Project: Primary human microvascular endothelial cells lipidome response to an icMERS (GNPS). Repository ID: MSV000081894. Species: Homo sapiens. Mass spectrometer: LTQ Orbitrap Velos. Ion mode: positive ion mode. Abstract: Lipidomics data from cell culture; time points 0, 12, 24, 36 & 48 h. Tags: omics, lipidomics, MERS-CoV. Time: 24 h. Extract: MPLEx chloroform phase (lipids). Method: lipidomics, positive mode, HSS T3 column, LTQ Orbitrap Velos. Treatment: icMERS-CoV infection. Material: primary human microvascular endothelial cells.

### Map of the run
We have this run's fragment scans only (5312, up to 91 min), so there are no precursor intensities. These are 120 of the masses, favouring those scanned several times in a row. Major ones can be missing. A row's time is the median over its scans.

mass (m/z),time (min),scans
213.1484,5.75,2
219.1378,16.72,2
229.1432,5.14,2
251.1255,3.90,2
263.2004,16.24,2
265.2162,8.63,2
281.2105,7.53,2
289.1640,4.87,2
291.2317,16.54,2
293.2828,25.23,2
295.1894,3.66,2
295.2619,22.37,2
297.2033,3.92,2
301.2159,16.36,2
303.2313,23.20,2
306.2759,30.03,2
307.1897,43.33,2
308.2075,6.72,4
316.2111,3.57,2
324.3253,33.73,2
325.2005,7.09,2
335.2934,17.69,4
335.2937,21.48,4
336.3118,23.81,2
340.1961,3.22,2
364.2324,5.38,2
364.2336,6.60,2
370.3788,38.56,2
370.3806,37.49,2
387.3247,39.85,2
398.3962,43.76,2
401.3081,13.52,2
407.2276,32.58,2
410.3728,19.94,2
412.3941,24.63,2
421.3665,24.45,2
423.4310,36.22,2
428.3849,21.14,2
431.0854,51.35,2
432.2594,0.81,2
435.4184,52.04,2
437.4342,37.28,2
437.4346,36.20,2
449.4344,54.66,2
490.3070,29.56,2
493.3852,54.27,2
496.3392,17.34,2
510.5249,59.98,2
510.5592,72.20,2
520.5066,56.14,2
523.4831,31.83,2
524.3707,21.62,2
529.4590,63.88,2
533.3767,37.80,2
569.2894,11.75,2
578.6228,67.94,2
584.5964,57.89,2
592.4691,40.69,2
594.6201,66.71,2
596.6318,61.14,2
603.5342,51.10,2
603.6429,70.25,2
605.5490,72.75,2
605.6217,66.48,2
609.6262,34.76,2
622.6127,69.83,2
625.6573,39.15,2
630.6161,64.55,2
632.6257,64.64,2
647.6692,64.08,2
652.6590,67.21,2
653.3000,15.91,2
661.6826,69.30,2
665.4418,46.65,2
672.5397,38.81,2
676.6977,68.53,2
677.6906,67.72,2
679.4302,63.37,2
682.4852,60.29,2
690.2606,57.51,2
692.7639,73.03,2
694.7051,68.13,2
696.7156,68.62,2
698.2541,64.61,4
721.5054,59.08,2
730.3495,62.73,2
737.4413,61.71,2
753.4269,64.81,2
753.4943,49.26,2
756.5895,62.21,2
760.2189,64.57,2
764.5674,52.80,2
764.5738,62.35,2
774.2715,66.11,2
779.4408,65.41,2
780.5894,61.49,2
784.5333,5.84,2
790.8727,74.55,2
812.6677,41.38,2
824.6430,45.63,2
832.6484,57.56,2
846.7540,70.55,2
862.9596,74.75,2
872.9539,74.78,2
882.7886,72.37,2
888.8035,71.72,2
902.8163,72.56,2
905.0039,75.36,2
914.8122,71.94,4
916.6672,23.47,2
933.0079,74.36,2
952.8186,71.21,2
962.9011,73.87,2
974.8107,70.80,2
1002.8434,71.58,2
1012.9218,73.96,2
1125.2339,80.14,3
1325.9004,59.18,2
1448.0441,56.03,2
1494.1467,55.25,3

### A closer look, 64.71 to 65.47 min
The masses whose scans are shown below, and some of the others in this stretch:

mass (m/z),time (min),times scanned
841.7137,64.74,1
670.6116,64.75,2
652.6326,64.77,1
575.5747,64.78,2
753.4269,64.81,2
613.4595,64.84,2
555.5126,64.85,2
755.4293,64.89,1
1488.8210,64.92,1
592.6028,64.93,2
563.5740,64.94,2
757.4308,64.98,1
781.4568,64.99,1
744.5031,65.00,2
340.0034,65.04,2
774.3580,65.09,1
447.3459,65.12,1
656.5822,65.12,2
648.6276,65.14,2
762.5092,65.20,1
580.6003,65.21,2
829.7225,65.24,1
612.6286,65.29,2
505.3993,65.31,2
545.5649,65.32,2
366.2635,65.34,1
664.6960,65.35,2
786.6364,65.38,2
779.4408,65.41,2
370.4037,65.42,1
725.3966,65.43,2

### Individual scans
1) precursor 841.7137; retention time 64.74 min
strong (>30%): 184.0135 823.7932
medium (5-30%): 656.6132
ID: A weak lead: SM 44:2;O2, C49H97N2O6P, [M+H]+. A better scan would help confirm this. Confidence 0.53.
Peaks:
- m/z 656.6132 C40H83NO3P+

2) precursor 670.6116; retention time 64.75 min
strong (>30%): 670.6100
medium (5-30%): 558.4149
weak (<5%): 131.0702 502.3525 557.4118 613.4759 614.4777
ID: Tentative composition C42H81NNaO3+. Another ion of the same compound would help confirm this.

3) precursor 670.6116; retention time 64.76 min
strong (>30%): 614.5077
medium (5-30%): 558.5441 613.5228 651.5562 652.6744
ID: Tentative composition C42H81NNaO3+. Another ion of the same compound would help confirm this.

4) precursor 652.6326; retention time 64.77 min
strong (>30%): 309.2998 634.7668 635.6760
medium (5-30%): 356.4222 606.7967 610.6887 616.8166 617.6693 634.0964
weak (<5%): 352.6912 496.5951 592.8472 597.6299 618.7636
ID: Likely inorganic or metal-containing ion. Confidence 0.65.

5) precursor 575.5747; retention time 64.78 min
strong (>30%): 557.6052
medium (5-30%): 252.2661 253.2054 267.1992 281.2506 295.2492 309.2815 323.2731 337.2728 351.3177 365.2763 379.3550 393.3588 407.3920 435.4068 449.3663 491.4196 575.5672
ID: Tentative composition C39H75O2+. Another ion of the same compound would help confirm this. Much of the strong signal is not assigned to this ion.

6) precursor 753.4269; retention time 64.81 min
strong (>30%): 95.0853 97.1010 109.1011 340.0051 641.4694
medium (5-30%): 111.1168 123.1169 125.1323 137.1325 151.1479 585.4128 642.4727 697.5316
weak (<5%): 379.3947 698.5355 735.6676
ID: By mass alone: 151.1479 C11H19+, 137.1325 C10H17+, 125.1323 C9H17+, 123.1169 C9H15+, 111.1168 C8H15+, 109.1011 C8H13+, 97.1010 C7H13+, 95.0853 C7H11+.

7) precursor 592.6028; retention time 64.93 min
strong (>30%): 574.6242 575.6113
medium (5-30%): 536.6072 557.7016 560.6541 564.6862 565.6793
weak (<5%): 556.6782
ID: Likely inorganic or metal-containing ion. Confidence 0.65.

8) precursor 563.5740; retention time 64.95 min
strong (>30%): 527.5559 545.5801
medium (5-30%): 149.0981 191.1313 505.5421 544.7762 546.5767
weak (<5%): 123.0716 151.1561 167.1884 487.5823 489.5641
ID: The ion is C38H75O2+. A better scan would help confirm this.

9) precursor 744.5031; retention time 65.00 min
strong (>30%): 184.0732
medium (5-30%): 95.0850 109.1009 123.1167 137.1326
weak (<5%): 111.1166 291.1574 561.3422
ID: By mass alone: 137.1326 C10H17+, 123.1167 C9H15+, 109.1009 C8H13+, 95.0850 C7H11+.

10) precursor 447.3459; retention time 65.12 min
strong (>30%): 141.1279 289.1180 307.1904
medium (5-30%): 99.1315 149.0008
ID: Tentative composition C28H47O4+. Much of the strong signal is not assigned to this ion.

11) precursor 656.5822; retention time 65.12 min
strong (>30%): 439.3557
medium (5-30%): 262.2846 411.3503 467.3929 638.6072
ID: Tentative composition C39H78NO6+. Much of the strong signal is not assigned to this ion.

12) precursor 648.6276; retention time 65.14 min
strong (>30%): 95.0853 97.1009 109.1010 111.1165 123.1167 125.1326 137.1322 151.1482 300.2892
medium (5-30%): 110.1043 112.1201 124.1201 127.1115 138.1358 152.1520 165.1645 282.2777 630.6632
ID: Tentative formulas, best first: C42H82NO3+, score 0.82. The first would be C42H81NO3 as [M+H]+. If C42H82NO3+: assigned product ions: 300.2892 C18H38NO2+, 282.2777 C18H36NO+, 165.1645 C12H21+, 151.1482 C11H19+, 137.1322 C10H17+, 127.1115 C8H15O+, 125.1326 C9H17+, 123.1167 C9H15+, 111.1165 C8H15+, 109.1010 C8H13+, 97.1009 C7H13+, 95.0853 C7H11+.

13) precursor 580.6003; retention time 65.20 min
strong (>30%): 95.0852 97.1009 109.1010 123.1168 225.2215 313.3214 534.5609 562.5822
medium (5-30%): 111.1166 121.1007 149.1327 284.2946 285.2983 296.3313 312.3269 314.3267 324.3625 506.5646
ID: Tentative composition C38H78NO2+. A better scan would help confirm this. Confidence 0.69.
Peaks:
- m/z 95.0852 C7H11+
- m/z 97.1009 C7H13+
- m/z 109.1010 C8H13+
- m/z 111.1166 C8H15+
- m/z 121.1007 C9H13+
- m/z 123.1168 C9H15+
- m/z 149.1327 C11H17+
- m/z 225.2215 C15H29O+
- m/z 284.2946 C18H38NO+
- m/z 296.3313 C20H42N+
- m/z 312.3269 C20H42NO+
- m/z 324.3625 C22H46N+
- m/z 506.5646 C35H72N+ (C3H6O2 lost)
- m/z 534.5609 C36H72NO+ (C2H6O lost)

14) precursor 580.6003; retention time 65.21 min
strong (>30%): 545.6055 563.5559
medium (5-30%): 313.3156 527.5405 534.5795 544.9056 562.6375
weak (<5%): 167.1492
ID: Tentative composition C38H78NO2+. A better scan would help confirm this. Much of the strong signal is not assigned to this ion.

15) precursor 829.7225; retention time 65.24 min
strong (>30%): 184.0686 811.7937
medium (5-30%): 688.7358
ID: C48H97N2O8+; most likely C48H93NO8 as [M+NH4]+. No structure assigned. Confidence 0.82.
Peaks:
- m/z 688.7358 C47H94NO+

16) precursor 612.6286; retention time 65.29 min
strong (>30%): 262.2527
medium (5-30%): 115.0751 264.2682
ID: Tentative formulas, best first: C39H82NO3+, score 0.89. If C39H82NO3+: peaks explained: 264.2682 C18H34N+, 262.2527 C18H32N+, 115.0751 C6H11O2+.

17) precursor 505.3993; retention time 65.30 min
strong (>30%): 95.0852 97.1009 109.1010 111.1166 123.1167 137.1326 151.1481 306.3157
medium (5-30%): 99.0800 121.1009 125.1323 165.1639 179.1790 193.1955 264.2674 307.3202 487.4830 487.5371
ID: Tentative formulas, best first: C30H53N2O4+, score 0.74. The first would be C30H52N2O4 as [M+H]+. If C30H53N2O4+: fragment formulas: 306.3157 C21H40N+, 264.2674 C18H34N+, 193.1955 C14H25+, 179.1790 C13H23+, 165.1639 C12H21+, 151.1481 C11H19+, 137.1326 C10H17+, 125.1323 C9H17+, 123.1167 C9H15+, 121.1009 C9H13+, 111.1166 C8H15+, 109.1010 C8H13+, 99.0800 C6H11O+, 97.1009 C7H13+, 95.0852 C7H11+.

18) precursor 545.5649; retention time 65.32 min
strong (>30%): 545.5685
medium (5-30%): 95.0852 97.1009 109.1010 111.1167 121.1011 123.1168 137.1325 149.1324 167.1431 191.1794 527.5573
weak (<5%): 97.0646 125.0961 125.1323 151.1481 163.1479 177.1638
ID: Tentative composition C38H73O+. Another ion of the same compound would help confirm this. Confidence 0.71.
Peaks:
- m/z 95.0852 C7H11+
- m/z 97.0646 C6H9O+
- m/z 97.1009 C7H13+
- m/z 109.1010 C8H13+
- m/z 111.1167 C8H15+
- m/z 121.1011 C9H13+
- m/z 123.1168 C9H15+
- m/z 125.0961 C8H13O+
- m/z 125.1323 C9H17+
- m/z 137.1325 C10H17+
- m/z 149.1324 C11H17+
- m/z 151.1481 C11H19+
- m/z 163.1479 C12H19+
- m/z 167.1431 C11H19O+
- m/z 177.1638 C13H21+
- m/z 191.1794 C14H23+
- m/z 527.5573 C38H71+ (H2O lost)
- m/z 545.5685 precursor

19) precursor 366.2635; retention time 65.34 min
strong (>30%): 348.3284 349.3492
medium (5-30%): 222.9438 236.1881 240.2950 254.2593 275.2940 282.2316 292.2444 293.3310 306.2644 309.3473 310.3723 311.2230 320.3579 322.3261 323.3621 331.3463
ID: Tentative composition C21H36NO4+.

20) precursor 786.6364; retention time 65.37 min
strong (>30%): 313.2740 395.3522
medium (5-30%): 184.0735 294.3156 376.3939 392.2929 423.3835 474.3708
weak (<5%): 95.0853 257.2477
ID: A weak lead: PE O-40:2, C45H88NO7P, [M+H]+. Confidence 0.54.
Peaks:
- m/z 95.0853 C7H11+
- m/z 184.0735 C5H15NO4P+
- m/z 257.2477 C16H33O2+
- m/z 294.3156 C20H40N+
- m/z 313.2740 C19H37O3+
- m/z 376.3939 C26H50N+
- m/z 395.3522 C25H47O3+
- m/z 423.3835 C27H51O3+
- m/z 474.3708 C26H53NO4P+

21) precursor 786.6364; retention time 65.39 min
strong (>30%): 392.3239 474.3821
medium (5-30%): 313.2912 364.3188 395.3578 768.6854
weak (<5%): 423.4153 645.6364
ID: Tentative composition C45H89NO7P+. A better scan would help confirm this.

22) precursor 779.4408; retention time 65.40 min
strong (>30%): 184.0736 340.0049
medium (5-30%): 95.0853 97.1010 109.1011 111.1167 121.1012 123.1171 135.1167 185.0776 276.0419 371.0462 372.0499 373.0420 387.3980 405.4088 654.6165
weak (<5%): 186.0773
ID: By mass alone: 135.1167 C10H15+, 123.1171 C9H15+, 121.1012 C9H13+, 111.1167 C8H15+, 109.1011 C8H13+, 97.1010 C7H13+, 95.0853 C7H11+.

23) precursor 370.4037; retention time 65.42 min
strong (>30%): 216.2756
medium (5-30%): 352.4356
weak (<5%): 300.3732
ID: Tentative composition C24H52NO+. A better scan would help confirm this. Much of the strong signal is not assigned to this ion.

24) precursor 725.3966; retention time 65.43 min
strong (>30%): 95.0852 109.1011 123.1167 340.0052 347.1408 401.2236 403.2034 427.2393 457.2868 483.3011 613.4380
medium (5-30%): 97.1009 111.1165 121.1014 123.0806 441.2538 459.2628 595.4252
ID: By mass alone: 123.1167 C9H15+, 123.0806 C8H11O+, 121.1014 C9H13+, 111.1165 C8H15+, 109.1011 C8H13+, 97.1009 C7H13+, 95.0852 C7H11+.

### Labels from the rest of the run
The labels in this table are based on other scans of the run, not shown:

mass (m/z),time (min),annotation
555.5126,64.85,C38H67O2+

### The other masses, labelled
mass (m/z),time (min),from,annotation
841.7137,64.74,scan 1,"tentatively SM 44:2;O2, C49H97N2O6P [M+H]+"
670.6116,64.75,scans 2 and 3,tentatively C42H81NNaO3+
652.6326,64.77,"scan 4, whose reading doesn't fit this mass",unlabelled
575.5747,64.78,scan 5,tentatively C39H75O2+ (the spectrum may be mixed)
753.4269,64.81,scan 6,unlabelled
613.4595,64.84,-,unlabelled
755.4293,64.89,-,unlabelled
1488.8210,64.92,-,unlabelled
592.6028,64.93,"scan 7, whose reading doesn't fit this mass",unlabelled
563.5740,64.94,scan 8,probably C38H75O2+
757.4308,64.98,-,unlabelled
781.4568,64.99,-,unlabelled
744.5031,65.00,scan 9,unlabelled
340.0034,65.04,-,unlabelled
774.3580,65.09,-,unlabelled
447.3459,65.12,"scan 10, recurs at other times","tentatively C28H47O4+ (the spectrum may be mixed) (perhaps background, or a peak's tail)"
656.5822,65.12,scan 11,tentatively C39H78NO6+ (the spectrum may be mixed)
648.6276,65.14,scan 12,unlabelled
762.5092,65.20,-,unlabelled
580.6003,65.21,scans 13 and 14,tentatively C38H78NO2+
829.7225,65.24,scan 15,probably C48H93NO8 [M+NH4]+
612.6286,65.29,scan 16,unlabelled
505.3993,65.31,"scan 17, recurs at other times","unlabelled (perhaps background, or a peak's tail)"
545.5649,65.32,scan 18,tentatively C38H73O+
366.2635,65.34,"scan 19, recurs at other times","tentatively C21H36NO4+ (perhaps background, or a peak's tail)"
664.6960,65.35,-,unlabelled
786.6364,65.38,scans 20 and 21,"tentatively PE O-40:2, C45H88NO7P [M+H]+"
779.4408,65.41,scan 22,unlabelled
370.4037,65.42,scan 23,tentatively C24H52NO+ (the spectrum may be mixed)
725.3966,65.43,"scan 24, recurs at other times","unlabelled (perhaps background, or a peak's tail)"